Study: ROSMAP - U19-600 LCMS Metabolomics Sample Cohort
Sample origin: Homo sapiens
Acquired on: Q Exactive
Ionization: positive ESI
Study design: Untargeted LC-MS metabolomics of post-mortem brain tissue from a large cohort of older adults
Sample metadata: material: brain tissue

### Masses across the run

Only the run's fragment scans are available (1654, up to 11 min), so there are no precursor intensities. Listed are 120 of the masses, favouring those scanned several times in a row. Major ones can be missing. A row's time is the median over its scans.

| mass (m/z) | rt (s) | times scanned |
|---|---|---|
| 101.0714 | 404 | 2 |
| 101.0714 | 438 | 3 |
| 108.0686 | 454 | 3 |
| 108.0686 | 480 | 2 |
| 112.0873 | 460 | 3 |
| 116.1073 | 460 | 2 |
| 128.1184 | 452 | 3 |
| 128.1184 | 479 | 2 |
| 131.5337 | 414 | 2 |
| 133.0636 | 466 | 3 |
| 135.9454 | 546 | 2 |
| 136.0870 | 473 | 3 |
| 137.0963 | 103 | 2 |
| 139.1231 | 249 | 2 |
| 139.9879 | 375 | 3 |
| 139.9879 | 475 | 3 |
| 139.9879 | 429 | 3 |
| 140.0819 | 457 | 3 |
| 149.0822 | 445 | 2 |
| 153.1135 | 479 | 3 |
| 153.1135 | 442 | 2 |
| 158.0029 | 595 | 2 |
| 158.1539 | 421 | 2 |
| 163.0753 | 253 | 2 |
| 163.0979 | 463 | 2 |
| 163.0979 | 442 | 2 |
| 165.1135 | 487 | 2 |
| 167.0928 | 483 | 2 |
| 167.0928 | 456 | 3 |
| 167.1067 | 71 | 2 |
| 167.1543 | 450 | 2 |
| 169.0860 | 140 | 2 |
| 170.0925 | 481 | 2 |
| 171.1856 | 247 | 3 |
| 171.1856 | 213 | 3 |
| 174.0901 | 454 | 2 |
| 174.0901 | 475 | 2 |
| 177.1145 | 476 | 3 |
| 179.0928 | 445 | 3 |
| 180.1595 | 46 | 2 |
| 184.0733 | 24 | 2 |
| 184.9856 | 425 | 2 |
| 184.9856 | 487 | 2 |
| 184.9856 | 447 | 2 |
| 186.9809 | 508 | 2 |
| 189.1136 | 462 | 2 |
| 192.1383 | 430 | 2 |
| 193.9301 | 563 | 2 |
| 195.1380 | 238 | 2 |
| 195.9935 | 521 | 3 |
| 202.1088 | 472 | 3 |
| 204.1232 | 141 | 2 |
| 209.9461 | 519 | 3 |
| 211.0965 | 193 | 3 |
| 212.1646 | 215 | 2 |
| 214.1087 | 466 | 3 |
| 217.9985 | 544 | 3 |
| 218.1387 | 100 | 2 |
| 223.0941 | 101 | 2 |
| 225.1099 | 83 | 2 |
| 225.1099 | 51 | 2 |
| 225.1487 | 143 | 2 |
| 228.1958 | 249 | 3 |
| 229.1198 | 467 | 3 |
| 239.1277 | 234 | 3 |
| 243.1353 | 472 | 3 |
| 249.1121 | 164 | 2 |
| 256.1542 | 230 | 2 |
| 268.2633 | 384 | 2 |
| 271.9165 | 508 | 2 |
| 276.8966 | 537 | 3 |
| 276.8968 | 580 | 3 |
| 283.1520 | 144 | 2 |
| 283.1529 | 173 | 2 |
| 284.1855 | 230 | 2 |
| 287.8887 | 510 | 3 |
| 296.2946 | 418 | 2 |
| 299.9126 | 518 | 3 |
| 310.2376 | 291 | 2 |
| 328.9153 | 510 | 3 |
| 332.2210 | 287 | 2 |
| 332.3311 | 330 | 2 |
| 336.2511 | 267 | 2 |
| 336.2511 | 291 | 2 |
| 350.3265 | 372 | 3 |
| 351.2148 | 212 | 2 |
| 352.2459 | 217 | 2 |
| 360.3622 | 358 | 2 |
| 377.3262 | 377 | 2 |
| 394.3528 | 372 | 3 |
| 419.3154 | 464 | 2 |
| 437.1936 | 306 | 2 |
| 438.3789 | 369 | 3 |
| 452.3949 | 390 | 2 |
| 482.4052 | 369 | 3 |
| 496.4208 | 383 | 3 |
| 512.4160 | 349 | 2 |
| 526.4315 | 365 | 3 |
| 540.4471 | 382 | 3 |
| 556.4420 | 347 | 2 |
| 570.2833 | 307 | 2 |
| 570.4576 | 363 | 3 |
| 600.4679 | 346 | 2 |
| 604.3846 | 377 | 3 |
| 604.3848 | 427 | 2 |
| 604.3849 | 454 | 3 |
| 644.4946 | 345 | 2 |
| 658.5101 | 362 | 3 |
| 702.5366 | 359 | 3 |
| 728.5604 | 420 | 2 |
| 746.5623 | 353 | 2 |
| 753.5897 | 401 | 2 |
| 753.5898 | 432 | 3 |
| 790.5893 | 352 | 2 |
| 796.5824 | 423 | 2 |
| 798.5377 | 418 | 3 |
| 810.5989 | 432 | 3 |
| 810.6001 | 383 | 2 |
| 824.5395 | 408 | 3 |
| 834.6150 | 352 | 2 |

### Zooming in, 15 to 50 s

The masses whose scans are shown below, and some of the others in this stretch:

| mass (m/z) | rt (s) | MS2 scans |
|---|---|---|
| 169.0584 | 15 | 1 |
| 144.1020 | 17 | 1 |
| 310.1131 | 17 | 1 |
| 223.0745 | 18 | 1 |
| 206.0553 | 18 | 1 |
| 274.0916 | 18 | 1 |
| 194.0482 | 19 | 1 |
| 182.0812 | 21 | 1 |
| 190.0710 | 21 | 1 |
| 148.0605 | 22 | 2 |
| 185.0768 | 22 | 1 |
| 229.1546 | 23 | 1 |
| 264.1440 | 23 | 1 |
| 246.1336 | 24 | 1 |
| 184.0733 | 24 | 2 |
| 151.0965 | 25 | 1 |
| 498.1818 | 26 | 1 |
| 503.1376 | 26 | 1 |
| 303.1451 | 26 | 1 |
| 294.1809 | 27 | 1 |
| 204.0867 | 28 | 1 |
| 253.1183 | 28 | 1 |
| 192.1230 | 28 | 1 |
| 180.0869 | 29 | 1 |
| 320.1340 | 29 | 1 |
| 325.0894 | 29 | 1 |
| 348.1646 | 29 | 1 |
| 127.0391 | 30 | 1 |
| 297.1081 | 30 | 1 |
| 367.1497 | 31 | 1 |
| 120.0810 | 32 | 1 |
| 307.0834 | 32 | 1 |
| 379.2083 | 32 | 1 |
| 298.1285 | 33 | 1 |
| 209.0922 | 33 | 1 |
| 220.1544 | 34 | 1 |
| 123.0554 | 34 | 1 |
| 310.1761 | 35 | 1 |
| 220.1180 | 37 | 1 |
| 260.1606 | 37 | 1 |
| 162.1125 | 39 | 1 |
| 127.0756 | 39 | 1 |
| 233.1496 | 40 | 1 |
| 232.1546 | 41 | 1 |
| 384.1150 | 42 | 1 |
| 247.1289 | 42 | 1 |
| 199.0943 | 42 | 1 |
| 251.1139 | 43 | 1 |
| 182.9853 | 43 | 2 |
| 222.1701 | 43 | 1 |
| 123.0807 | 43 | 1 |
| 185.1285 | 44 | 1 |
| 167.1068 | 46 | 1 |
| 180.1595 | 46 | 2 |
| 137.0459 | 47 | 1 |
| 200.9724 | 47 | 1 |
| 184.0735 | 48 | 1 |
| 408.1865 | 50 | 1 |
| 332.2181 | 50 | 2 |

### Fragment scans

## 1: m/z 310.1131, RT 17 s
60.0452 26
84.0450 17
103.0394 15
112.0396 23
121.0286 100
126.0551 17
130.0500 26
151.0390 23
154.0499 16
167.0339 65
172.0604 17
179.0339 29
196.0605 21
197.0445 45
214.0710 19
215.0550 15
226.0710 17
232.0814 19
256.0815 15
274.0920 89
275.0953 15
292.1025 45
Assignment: C11H19NO9, seen as [M+H]+. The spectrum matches N-acetylneuraminate, O1C(C(O)C(O)CO)C(N=C(C)O)C(O)CC1(O)C(=O)O (MSI level 2). The spectrum does not separate it from Aceneuramic acid (CC(=O)NC(C(O)CC(=O)C(=O)O)C(O)C(O)C(O)CO). Class: Organic oxygen compounds > Organooxygen compounds.
Peaks: 292.1025 C11H18NO8+ loss of H2O; 274.0920 C11H16NO7+ loss of 2 H2O; 256.0815 C11H14NO6+ loss of 3 H2O; 232.0814 C9H14NO6+ loss of C2H6O3; 226.0710 C10H12NO5+; 215.0550 C9H11O6+; 214.0710 C9H12NO5+; 197.0445 C9H9O5+; 196.0605 C9H10NO4+; 179.0339 C9H7O4+; 172.0604 C7H10NO4+; 167.0339 C8H7O4+; 154.0499 C7H8NO3+; 151.0390 C8H7O3+; 130.0500 C5H8NO3+; 126.0551 C6H8NO2+; 121.0286 C7H5O2+; 112.0396 C5H6NO2+; 103.0394 C4H7O3+; 84.0450 C4H6NO+; 60.0452 C2H6NO+

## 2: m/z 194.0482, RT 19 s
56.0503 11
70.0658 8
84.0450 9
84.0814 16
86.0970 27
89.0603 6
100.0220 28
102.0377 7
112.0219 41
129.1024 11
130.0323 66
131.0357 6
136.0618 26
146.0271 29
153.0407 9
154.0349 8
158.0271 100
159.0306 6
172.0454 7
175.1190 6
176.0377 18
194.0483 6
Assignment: Ion C6H12NO4S+, likely [M+H]+ of C6H11NO4S; structure open. Likely class: Carboxylic acids and derivatives.
Possible structures for C6H11NO4S [M+H]+ (probability): 2-(1,2-dihydroxyethyl)-1,3-thiazolidine-4-carboxylic acid, O=C(O)C1CSC(C(O)CO)N1, p=10%; something else, p=90%
Peaks: 194.0483 C6H12NO4S+ precursor; 176.0377 C6H10NO3S+ loss of H2O; 158.0271 C6H8NO2S+ loss of 2 H2O; 146.0271 C5H8NO2S+ loss of CH4O2; 130.0323 C5H8NOS+ loss of CH2O2 + H2O; 112.0219 C5H6NS+; 102.0377 C4H8NS+ loss of C2H4O4; 100.0220 C4H6NS+ loss of C2H6O4; 89.0603 C4H9O2+; 86.0970 C5H12N+; 84.0814 C5H10N+; 84.0450 C4H6NO+; 70.0658 C4H8N+; 56.0503 C3H6N+

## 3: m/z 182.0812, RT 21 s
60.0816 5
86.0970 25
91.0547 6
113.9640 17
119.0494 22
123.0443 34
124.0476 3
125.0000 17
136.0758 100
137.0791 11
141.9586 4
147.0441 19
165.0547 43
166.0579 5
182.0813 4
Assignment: C9H11NO3, [M+H]+: Tyrosine or an isomer (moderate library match). NC(Cc1ccc(O)cc1)C(=O)O. Belongs to Carboxylic acids and derivatives.
Peaks: 182.0813 C9H12NO3+ precursor; 165.0547 C9H9O3+ loss of NH3; 147.0441 C9H7O2+ loss of H2O + NH3; 136.0758 C8H10NO+ loss of CH2O2; 123.0443 C7H7O2+ loss of C2H5NO; 119.0494 C8H7O+ loss of CH5NO2; 91.0547 C7H7+ loss of C2H5NO3

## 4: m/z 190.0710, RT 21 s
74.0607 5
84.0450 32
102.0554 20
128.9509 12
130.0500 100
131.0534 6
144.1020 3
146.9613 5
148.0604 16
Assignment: [M+H]+, C7H11NO5, CC(O)=NC(CCC(=O)O)C(=O)O, N-acetyl-dl-glutamic acid [level 2]. Belongs to Organic acids and derivatives / Carboxylic acids and derivatives.
Peaks: 148.0604 C5H10NO4+ loss of C2H2O; 130.0500 C5H8NO3+ from *CC(N=C(C)O)C(=O)O; 102.0554 C4H8NO2+ loss of C3H4O3; 84.0450 C4H6NO+

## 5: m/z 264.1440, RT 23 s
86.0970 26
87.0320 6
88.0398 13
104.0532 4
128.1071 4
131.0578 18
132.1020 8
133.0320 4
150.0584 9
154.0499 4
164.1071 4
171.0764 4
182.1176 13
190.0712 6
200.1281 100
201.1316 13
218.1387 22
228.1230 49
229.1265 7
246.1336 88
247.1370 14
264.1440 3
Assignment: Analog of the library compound (CC(C)CC(NC(C=O)C(O)C(O)C(O)CO)C(=O)O); mass difference -30.0106, -CH2O. So [M+H]+ of C11H21NO6. Treat the relationship as a lead only.
Peaks: 264.1440 C11H22NO6+ precursor; 246.1336 C11H20NO5+ loss of H2O; 228.1230 C11H18NO4+ loss of 2 H2O; 218.1387 C10H20NO4+ loss of CH2O2; 200.1281 C10H18NO3+ loss of CH2O2 + H2O; 190.0712 C7H12NO5+ loss of C4H10O; 182.1176 C10H16NO2+; 164.1071 C10H14NO+; 132.1020 C6H14NO2+; 128.1071 C7H14NO+; 88.0398 C3H6NO2+; 86.0970 C5H12N+

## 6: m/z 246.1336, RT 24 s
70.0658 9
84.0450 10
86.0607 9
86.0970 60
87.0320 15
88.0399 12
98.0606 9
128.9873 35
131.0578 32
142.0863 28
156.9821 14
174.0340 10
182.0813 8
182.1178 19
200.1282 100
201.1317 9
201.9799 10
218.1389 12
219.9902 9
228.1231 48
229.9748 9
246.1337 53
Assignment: Appears at about the same time as scan 5, and together they fit one molecule, C11H21NO6, as [M+H]+ there and [M+H-H2O]+ here. That would make the ion C11H20NO5+.
Peaks: 246.1337 C11H20NO5+ precursor; 228.1231 C11H18NO4+ loss of H2O; 218.1389 C10H20NO4+ loss of CO; 200.1282 C10H18NO3+ loss of CH2O2; 182.1178 C10H16NO2+ loss of CH2O2 + H2O; 182.0813 C9H12NO3+; 142.0863 C7H12NO2+; 98.0606 C5H8NO+; 88.0399 C3H6NO2+; 86.0970 C5H12N+; 86.0607 C4H8NO+; 84.0450 C4H6NO+; 70.0658 C4H8N+

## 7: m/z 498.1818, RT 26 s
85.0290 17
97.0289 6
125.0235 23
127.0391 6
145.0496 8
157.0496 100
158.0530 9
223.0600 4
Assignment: Level 3: related to the [M+NH4]+ ion of Orcinol gentiobioside, Cc1cc(O)cc(OC2OC(COC3OC(CO)C(O)C(O)C3O)C(O)C(O)C2O)c1, with +O2 (+31.9898 Da). That gives C19H28O14 ([M+NH4]+). Treat the relationship as a lead only.
Peaks: 223.0600 C11H11O5+; 157.0496 C7H9O4+; 145.0496 C6H9O4+; 127.0391 C6H7O3+; 97.0289 C5H5O2+; 85.0290 C4H5O2+

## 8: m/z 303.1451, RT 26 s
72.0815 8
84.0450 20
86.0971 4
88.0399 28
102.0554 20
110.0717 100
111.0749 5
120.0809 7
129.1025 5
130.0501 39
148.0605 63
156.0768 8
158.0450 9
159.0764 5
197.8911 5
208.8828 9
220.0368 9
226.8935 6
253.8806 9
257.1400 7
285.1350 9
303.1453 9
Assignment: Ion C15H19N4O3+, likely [M+H]+ of C15H18N4O3; structure open.
Possible structures for C15H18N4O3 [M+H]+ (probability): Histidinyl-Phenylalanine, NC(Cc1cnc[nH]1)C(=O)NC(Cc1ccccc1)C(=O)O, p=32%; Phe-his, NC(Cc1ccccc1)C(=O)NC(Cc1cnc[nH]1)C(=O)O, p=4%; something else, p=64%
Peaks: 303.1453 C15H19N4O3+ precursor; 285.1350 C15H17N4O2+ loss of H2O; 257.1400 C14H17N4O+ loss of CH2O2; 159.0764 C6H11N2O3+; 156.0768 C6H10N3O2+; 130.0501 C5H8NO3+; 129.1025 C6H13N2O+; 120.0809 C8H10N+; 110.0717 C5H8N3+; 102.0554 C4H8NO2+; 88.0399 C3H6NO2+; 86.0971 C5H12N+; 84.0450 C4H6NO+; 72.0815 C4H10N+

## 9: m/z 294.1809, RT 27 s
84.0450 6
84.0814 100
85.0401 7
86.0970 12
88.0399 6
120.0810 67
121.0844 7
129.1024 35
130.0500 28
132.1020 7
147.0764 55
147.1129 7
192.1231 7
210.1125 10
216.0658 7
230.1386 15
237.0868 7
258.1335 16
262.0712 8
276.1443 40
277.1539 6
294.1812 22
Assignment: Ion C15H24N3O3+, likely [M+H]+ of C15H23N3O3; structure open. Likely class: Carboxylic acids and derivatives.
Possible structures for C15H23N3O3 [M+H]+ (probability): Lysylphenylalanine, NCCCCC(N)C(=O)NC(Cc1ccccc1)C(=O)O, p=47%; phenylalanyllysine, NCCCCC(NC(=O)C(N)Cc1ccccc1)C(=O)O, p=11%; something else, p=42%
Peaks: 294.1812 C15H24N3O3+ precursor; 210.1125 C11H16NO3+ loss of C4H8N2; 147.1129 C6H15N2O2+; 147.0764 C5H11N2O3+; 132.1020 C6H14NO2+; 130.0500 C5H8NO3+; 129.1024 C6H13N2O+; 120.0810 C8H10N+; 88.0399 C3H6NO2+; 86.0970 C5H12N+; 85.0401 C3H5N2O+; 84.0814 C5H10N+; 84.0450 C4H6NO+

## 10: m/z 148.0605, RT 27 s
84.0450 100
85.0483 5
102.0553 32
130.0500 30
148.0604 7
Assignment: [M+H]+, C5H9NO4, NC(CCC(=O)O)C(=O)O, glutamic acid [level 2]. (Organic acids and derivatives / Carboxylic acids and derivatives).
Peaks: 148.0604 C5H10NO4+ precursor; 130.0500 C5H8NO3+ loss of H2O; 102.0553 C4H8NO2+ loss of CH2O2; 84.0450 C4H6NO+ loss of CH2O2 + H2O

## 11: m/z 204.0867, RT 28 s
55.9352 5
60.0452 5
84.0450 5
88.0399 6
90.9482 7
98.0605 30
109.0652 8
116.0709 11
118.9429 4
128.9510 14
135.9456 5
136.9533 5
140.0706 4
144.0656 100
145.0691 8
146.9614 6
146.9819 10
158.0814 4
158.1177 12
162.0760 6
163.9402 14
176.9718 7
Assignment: Ion C8H14NO5+, likely [M+H]+ of C8H13NO5; structure open.
Possible structures for C8H13NO5 [M+H]+ (probability): N2-Acetyl-aminoadipate, CC(=O)NC(CCCC(=O)O)C(=O)O, p=31%; something else, p=69%
Peaks: 162.0760 C6H12NO4+ loss of C2H2O; 158.0814 C7H12NO3+ loss of CH2O2; 144.0656 C6H10NO3+ loss of C2H4O2; 140.0706 C7H10NO2+ loss of CH2O2 + H2O; 116.0709 C5H10NO2+ loss of C3H4O3; 109.0652 C7H9O+ loss of CH5NO4; 98.0605 C5H8NO+; 88.0399 C3H6NO2+; 84.0450 C4H6NO+; 60.0452 C2H6NO+

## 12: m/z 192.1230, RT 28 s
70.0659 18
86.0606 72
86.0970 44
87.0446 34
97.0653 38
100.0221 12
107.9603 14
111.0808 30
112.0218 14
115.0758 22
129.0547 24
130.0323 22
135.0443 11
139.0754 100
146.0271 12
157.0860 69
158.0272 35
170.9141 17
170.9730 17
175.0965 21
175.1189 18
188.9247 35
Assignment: Ion formula C8H18NO4+; adduct and structure open.
Peaks: 175.0965 C8H15O4+ loss of NH3; 157.0860 C8H13O3+ loss of H2O + NH3; 139.0754 C8H11O2+ loss of 2 H2O + NH3; 129.0547 C6H9O3+; 115.0758 C6H11O2+ loss of C2H7NO2; 111.0808 C7H11O+; 97.0653 C6H9O+; 87.0446 C4H7O2+

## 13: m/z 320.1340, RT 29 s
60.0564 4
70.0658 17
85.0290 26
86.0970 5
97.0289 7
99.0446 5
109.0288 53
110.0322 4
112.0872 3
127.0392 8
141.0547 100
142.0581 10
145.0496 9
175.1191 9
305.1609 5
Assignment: Ion C13H22NO8+, likely [M+NH4]+ of C13H18O8; structure open. Likely class: Organooxygen compounds.
Possible structures for C13H18O8 [M+NH4]+ (probability): Methoxybenzenediol + O-Hex, COc1cc(O)ccc1OC1OC(CO)C(O)C(O)C1O, p=26%; COc1cc(O)cc(OC2OC(CO)C(O)C(O)C2O)c1, p=13%; Tachioside, COc1cc(OC2OC(CO)C(O)C(O)C2O)ccc1O, p=12%; COc1ccc(O)c(OC2OC(CO)C(O)C(O)C2O)c1, p=7%; COc1c(O)cccc1OC1OC(CO)C(O)C(O)C1O, p=6%; something else, p=36%
Peaks: 145.0496 C6H9O4+; 141.0547 C7H9O3+; 127.0392 C6H7O3+; 109.0288 C6H5O2+; 99.0446 C5H7O2+; 97.0289 C5H5O2+; 85.0290 C4H5O2+

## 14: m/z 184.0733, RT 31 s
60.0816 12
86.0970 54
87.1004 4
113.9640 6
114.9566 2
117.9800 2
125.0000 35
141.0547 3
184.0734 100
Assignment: Level 2: Phosphocholine | C5H15NO4P | [M]+ | C(C[N+](C)(C)C)OP(=O)(O)O. Class: Organic nitrogen compounds > Organonitrogen compounds.
Peaks: 184.0734 C5H15NO4P+ precursor; 125.0000 C2H6O4P+ loss of C3H9N; 86.0970 C5H12N+ loss of H3PO4; 60.0816 C3H10N+ protonated trimethylamine

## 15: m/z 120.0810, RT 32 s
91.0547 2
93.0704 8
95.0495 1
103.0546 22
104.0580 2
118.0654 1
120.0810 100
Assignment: Ion formula C8H10N+; adduct and structure open. Possibly formed in the source.
Peaks: 120.0810 C8H10N+ precursor; 103.0546 C8H7+ loss of NH3; 93.0704 C7H9+ loss of HCN; 91.0547 C7H7+ loss of CH3N

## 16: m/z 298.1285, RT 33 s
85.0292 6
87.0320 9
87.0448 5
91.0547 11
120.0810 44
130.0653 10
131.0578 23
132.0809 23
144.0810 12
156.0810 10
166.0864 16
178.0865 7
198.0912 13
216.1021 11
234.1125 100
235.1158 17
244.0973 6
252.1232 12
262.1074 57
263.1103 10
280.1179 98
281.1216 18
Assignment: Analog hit: a known compound | O=CC(NC(Cc1ccccc1)C(=O)O)C(O)C(O)C(O)CO | [M+H]+ | delta -30.0106 | -CH2O. That gives C14H19NO6 ([M+H]+). The formula is firmer than the structure.
Peaks: 280.1179 C14H18NO5+ loss of H2O; 262.1074 C14H16NO4+ loss of 2 H2O; 252.1232 C13H18NO4+ loss of CH2O2; 244.0973 C14H14NO3+ loss of 3 H2O; 234.1125 C13H16NO3+ loss of CH2O2 + H2O; 216.1021 C13H14NO2+; 198.0912 C13H12NO+; 178.0865 C10H12NO2+; 166.0864 C9H12NO2+; 156.0810 C11H10N+; 144.0810 C10H10N+; 132.0809 C9H10N+; 130.0653 C9H8N+; 120.0810 C8H10N+; 91.0547 C7H7+; 87.0448 C4H7O2+; 85.0292 C4H5O2+

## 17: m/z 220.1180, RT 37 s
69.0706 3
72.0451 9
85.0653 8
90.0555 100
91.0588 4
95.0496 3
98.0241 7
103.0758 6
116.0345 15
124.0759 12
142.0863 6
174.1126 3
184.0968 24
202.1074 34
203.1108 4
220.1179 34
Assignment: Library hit: pantothenic acid; C9H17NO5; [M+H]+; OCC(C)(C)C(O)C(=O)NCCC(=O)O.
Peaks: 220.1179 C9H18NO5+ precursor; 202.1074 C9H16NO4+ loss of H2O; 184.0968 C9H14NO3+ loss of 2 H2O; 174.1126 C8H16NO3+ loss of CH2O2; 142.0863 C7H12NO2+ loss of C2H6O3; 124.0759 C7H10NO+; 116.0345 C4H6NO3+ from *C(=O)NCCC(=O)O; 103.0758 C5H11O2+ from *C(O)C(C)(C)CO; 98.0241 C4H4NO2+; 95.0496 C6H7O+; 90.0555 C3H8NO2+; 85.0653 C5H9O+; 72.0451 C3H6NO+; 69.0706 C5H9+

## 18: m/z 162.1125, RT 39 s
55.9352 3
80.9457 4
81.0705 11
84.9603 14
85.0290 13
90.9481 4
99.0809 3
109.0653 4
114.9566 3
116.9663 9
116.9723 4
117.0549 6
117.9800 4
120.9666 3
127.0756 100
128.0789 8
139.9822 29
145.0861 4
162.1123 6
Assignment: Ion C7H16NO3+, likely [M+NH4]+ of C7H12O3; structure open.
Possible structures for C7H12O3 [M+NH4]+ (probability): 3-Butyrl propionic acid, CCCC(=O)CCC(=O)O, p=14%; something else, p=86%
Peaks: 162.1123 C7H16NO3+ precursor; 127.0756 C7H11O2+ loss of H2O + NH3; 117.0549 C5H9O3+ loss of C2H7N; 85.0290 C4H5O2+; 81.0705 C6H9+

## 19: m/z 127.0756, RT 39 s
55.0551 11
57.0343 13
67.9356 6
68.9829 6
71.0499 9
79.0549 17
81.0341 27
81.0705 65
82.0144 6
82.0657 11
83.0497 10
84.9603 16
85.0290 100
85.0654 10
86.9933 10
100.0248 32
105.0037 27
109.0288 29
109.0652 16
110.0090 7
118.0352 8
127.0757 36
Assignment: Appears at about the same time as scan 18, and together they fit one molecule, C7H12O3, as [M+NH4]+ there and [M+H-H2O]+ here. So this ion is probably C7H11O2+.
Peaks: 127.0757 C7H11O2+ precursor; 109.0652 C7H9O+ loss of H2O; 85.0654 C5H9O+ loss of C2H2O; 85.0290 C4H5O2+ loss of C3H6; 83.0497 C5H7O+ loss of C2H4O; 81.0705 C6H9+ loss of CH2O2; 81.0341 C5H5O+ loss of C2H6O; 79.0549 C6H7+ loss of CH4O2; 71.0499 C4H7O+ loss of C3H4O; 57.0343 C3H5O+ loss of C4H6O; 55.0551 C4H7+ loss of C3H4O2

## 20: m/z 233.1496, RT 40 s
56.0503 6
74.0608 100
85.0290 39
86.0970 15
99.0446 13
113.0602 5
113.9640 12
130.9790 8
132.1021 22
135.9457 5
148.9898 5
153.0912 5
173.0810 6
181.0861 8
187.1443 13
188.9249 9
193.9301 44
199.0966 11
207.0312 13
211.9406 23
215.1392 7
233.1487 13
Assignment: Ion C10H21N2O4+, likely [M+H]+ of C10H20N2O4; structure open. Likely class: Carboxylic acids and derivatives.
Possible structures for C10H20N2O4 [M+H]+ (probability): Threonylleucine, CC(C)CC(NC(=O)C(N)C(C)O)C(=O)O, p=18%; Thr-Ile, CCC(C)C(NC(=O)C(N)C(C)O)C(=O)O, p=5%; something else, p=77%
Peaks: 233.1487 C10H21N2O4+ precursor; 215.1392 C10H19N2O3+ loss of H2O; 187.1443 C9H19N2O2+ loss of CH2O2; 173.0810 C8H13O4+ loss of C2H8N2; 153.0912 C9H13O2+; 132.1021 C6H14NO2+; 113.0602 C6H9O2+; 99.0446 C5H7O2+; 86.0970 C5H12N+; 85.0290 C4H5O2+; 74.0608 C3H8NO+; 56.0503 C3H6N+

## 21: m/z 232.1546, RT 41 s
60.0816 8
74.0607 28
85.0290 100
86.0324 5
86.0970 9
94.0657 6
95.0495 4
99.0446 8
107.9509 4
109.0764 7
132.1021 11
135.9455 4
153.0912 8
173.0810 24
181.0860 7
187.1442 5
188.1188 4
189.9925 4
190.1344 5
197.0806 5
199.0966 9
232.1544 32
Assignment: CAR 4:0, C11H21NO4, [M+H]+; acylcarnitine by its class-specific fragments.
Peaks: 232.1544 C11H22NO4+ precursor; 173.0810 C8H13O4+ loss of C3H9N; 153.0912 C9H13O2+; 132.1021 C6H14NO2+; 99.0446 C5H7O2+; 95.0495 C6H7O+; 94.0657 C6H8N+; 86.0970 C5H12N+; 85.0290 C4H5O2+; 74.0607 C3H8NO+; 60.0816 C3H10N+

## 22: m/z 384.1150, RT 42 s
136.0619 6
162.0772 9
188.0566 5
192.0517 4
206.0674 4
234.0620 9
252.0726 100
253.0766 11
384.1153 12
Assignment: [M+H]+, C14H17N5O8, O=C(O)CC(Nc1ncnc2c1ncn2C1OC(CO)C(O)C1O)C(=O)O, S-N6-succinyladenosine [level 2].
Peaks: 384.1153 C14H18N5O8+ precursor; 136.0619 C5H6N5+ protonated adenine

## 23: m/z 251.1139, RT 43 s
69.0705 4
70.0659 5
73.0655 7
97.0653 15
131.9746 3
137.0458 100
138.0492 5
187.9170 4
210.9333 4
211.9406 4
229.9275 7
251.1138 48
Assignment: Ion C11H15N4O3+, likely [M+H]+ of C11H14N4O3; structure open.
Possible structures for C11H14N4O3 [M+H]+ (probability): O=C(O)CCCCCn1cnc2c(=O)[nH]cnc21 (in silico), p=18%; Aristeromycin M, CC1CC(n2cnc3c(=O)[nH]cnc32)C(O)C1O, p=6%; something else, p=76%
Peaks: 251.1138 C11H15N4O3+ precursor; 137.0458 C5H5N4O+; 97.0653 C6H9O+; 73.0655 C4H9O+; 70.0659 C4H8N+

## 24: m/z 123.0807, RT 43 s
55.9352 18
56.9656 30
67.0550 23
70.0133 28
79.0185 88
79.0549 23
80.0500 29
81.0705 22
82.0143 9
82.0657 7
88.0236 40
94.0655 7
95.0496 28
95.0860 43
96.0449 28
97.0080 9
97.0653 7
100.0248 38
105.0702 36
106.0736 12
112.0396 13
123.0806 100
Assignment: Ion C8H11O+, likely [M+H]+ of C8H10O; structure open.
Peaks: 123.0806 C8H11O+ precursor; 105.0702 C8H9+ loss of H2O; 97.0653 C6H9O+ loss of C2H2; 95.0860 C7H11+ loss of CO; 95.0496 C6H7O+ loss of C2H4; 81.0705 C6H9+ loss of C2H2O; 79.0549 C6H7+ loss of C2H4O; 79.0185 C5H3O+ loss of C3H8; 67.0550 C5H7+ loss of C3H4O

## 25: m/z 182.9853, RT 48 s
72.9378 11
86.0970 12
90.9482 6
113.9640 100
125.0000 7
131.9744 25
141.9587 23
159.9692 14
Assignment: Likely inorganic or metal-containing ion.

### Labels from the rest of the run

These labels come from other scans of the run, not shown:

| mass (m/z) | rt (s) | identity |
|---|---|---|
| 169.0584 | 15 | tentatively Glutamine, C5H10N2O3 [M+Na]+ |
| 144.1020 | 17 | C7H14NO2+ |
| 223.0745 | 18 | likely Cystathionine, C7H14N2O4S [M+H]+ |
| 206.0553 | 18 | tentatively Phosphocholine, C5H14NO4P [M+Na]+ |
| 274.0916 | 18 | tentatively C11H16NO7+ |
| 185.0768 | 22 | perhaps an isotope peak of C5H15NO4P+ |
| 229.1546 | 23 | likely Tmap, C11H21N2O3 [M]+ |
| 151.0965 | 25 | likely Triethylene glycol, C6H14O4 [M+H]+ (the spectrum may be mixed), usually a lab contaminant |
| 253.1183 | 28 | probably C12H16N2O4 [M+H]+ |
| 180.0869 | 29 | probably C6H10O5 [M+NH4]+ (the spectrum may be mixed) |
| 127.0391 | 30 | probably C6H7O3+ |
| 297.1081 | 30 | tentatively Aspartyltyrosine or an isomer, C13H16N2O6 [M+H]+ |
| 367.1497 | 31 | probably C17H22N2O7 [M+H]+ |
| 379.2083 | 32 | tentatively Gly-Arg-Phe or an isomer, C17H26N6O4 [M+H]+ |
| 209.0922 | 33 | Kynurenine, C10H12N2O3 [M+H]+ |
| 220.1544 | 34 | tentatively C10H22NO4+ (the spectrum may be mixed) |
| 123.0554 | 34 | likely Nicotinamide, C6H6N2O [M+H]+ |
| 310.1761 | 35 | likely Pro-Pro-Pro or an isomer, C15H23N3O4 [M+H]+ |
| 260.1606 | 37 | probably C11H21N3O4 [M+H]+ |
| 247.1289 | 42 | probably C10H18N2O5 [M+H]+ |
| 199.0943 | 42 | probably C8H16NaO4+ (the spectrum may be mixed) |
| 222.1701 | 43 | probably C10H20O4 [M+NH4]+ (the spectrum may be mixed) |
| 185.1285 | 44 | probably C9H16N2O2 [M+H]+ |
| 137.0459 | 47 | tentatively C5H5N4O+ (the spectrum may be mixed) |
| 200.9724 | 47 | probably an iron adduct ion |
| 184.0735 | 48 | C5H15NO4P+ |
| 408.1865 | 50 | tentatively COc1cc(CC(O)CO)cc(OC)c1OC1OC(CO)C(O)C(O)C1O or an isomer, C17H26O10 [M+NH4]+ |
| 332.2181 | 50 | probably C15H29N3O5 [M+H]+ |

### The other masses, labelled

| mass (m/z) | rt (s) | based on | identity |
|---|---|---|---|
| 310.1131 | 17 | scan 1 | putatively N-acetylneuraminate or an isomer, C11H19NO9 [M+H]+ |
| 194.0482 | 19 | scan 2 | probably C6H11NO4S [M+H]+ |
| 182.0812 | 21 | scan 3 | tentatively Tyrosine or an isomer, C9H11NO3 [M+H]+ |
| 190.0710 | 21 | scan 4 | putatively N-acetyl-dl-glutamic acid, C7H11NO5 [M+H]+ |
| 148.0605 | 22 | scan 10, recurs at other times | putatively glutamic acid, C5H9NO4 [M+H]+ (perhaps background, or a peak's tail) |
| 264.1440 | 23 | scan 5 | probably C11H21NO6 [M+H]+ |
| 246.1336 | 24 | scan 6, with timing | probably [M+H-H2O]+ of the molecule that gives 264.1440 (C11H21NO6) |
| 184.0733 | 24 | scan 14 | putatively Phosphocholine, C5H15NO4P [M]+ |
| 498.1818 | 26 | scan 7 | probably C19H28O14 [M+NH4]+ |
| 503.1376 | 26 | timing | probably [M+Na]+ of the molecule that gives 498.1818 (C19H28O14) |
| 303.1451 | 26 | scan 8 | probably C15H18N4O3 [M+H]+ |
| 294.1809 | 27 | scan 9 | probably C15H23N3O3 [M+H]+ |
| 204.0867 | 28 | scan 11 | probably C8H13NO5 [M+H]+ |
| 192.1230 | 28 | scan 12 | C8H18NO4+ |
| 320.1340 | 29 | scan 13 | probably C13H18O8 [M+NH4]+ |
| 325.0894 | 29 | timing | probably [M+Na]+ of the molecule that gives 320.1340 (C13H18O8) |
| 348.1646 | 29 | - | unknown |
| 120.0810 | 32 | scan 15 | C8H10N+ |
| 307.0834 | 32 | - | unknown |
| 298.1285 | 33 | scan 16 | probably C14H19NO6 [M+H]+ |
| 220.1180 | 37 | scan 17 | putatively pantothenic acid, C9H17NO5 [M+H]+ |
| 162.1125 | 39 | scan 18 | probably C7H12O3 [M+NH4]+ |
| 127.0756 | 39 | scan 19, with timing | probably [M+H-H2O]+ of the molecule that gives 162.1125 (C7H12O3) |
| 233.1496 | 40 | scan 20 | probably C10H20N2O4 [M+H]+ |
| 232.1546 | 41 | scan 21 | CAR 4:0, C11H21NO4 [M+H]+ |
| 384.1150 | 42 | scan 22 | putatively S-N6-succinyladenosine, C14H17N5O8 [M+H]+ |
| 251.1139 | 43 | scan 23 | probably C11H14N4O3 [M+H]+ |
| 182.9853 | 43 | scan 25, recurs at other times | probably an inorganic or metal-containing ion (perhaps background, or a peak's tail) |
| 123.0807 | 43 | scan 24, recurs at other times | probably C8H10O [M+H]+ (perhaps background, or a peak's tail) |
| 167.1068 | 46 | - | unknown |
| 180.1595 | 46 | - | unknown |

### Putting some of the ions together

- At 23 s, 2 masses probably come from one molecule, C11H21NO6: 264.1440 [M+H]+ and 246.1336 [M+H-H2O]+.
- At 26 s, 2 masses probably come from one molecule, C19H28O14: 498.1818 [M+NH4]+ and 503.1376 [M+Na]+.
- At 29 s, 2 masses probably come from one molecule, C13H18O8: 320.1340 [M+NH4]+ and 325.0894 [M+Na]+.
- At 39 s, 2 masses probably come from one molecule, C7H12O3: 162.1125 [M+NH4]+ and 127.0756 [M+H-H2O]+.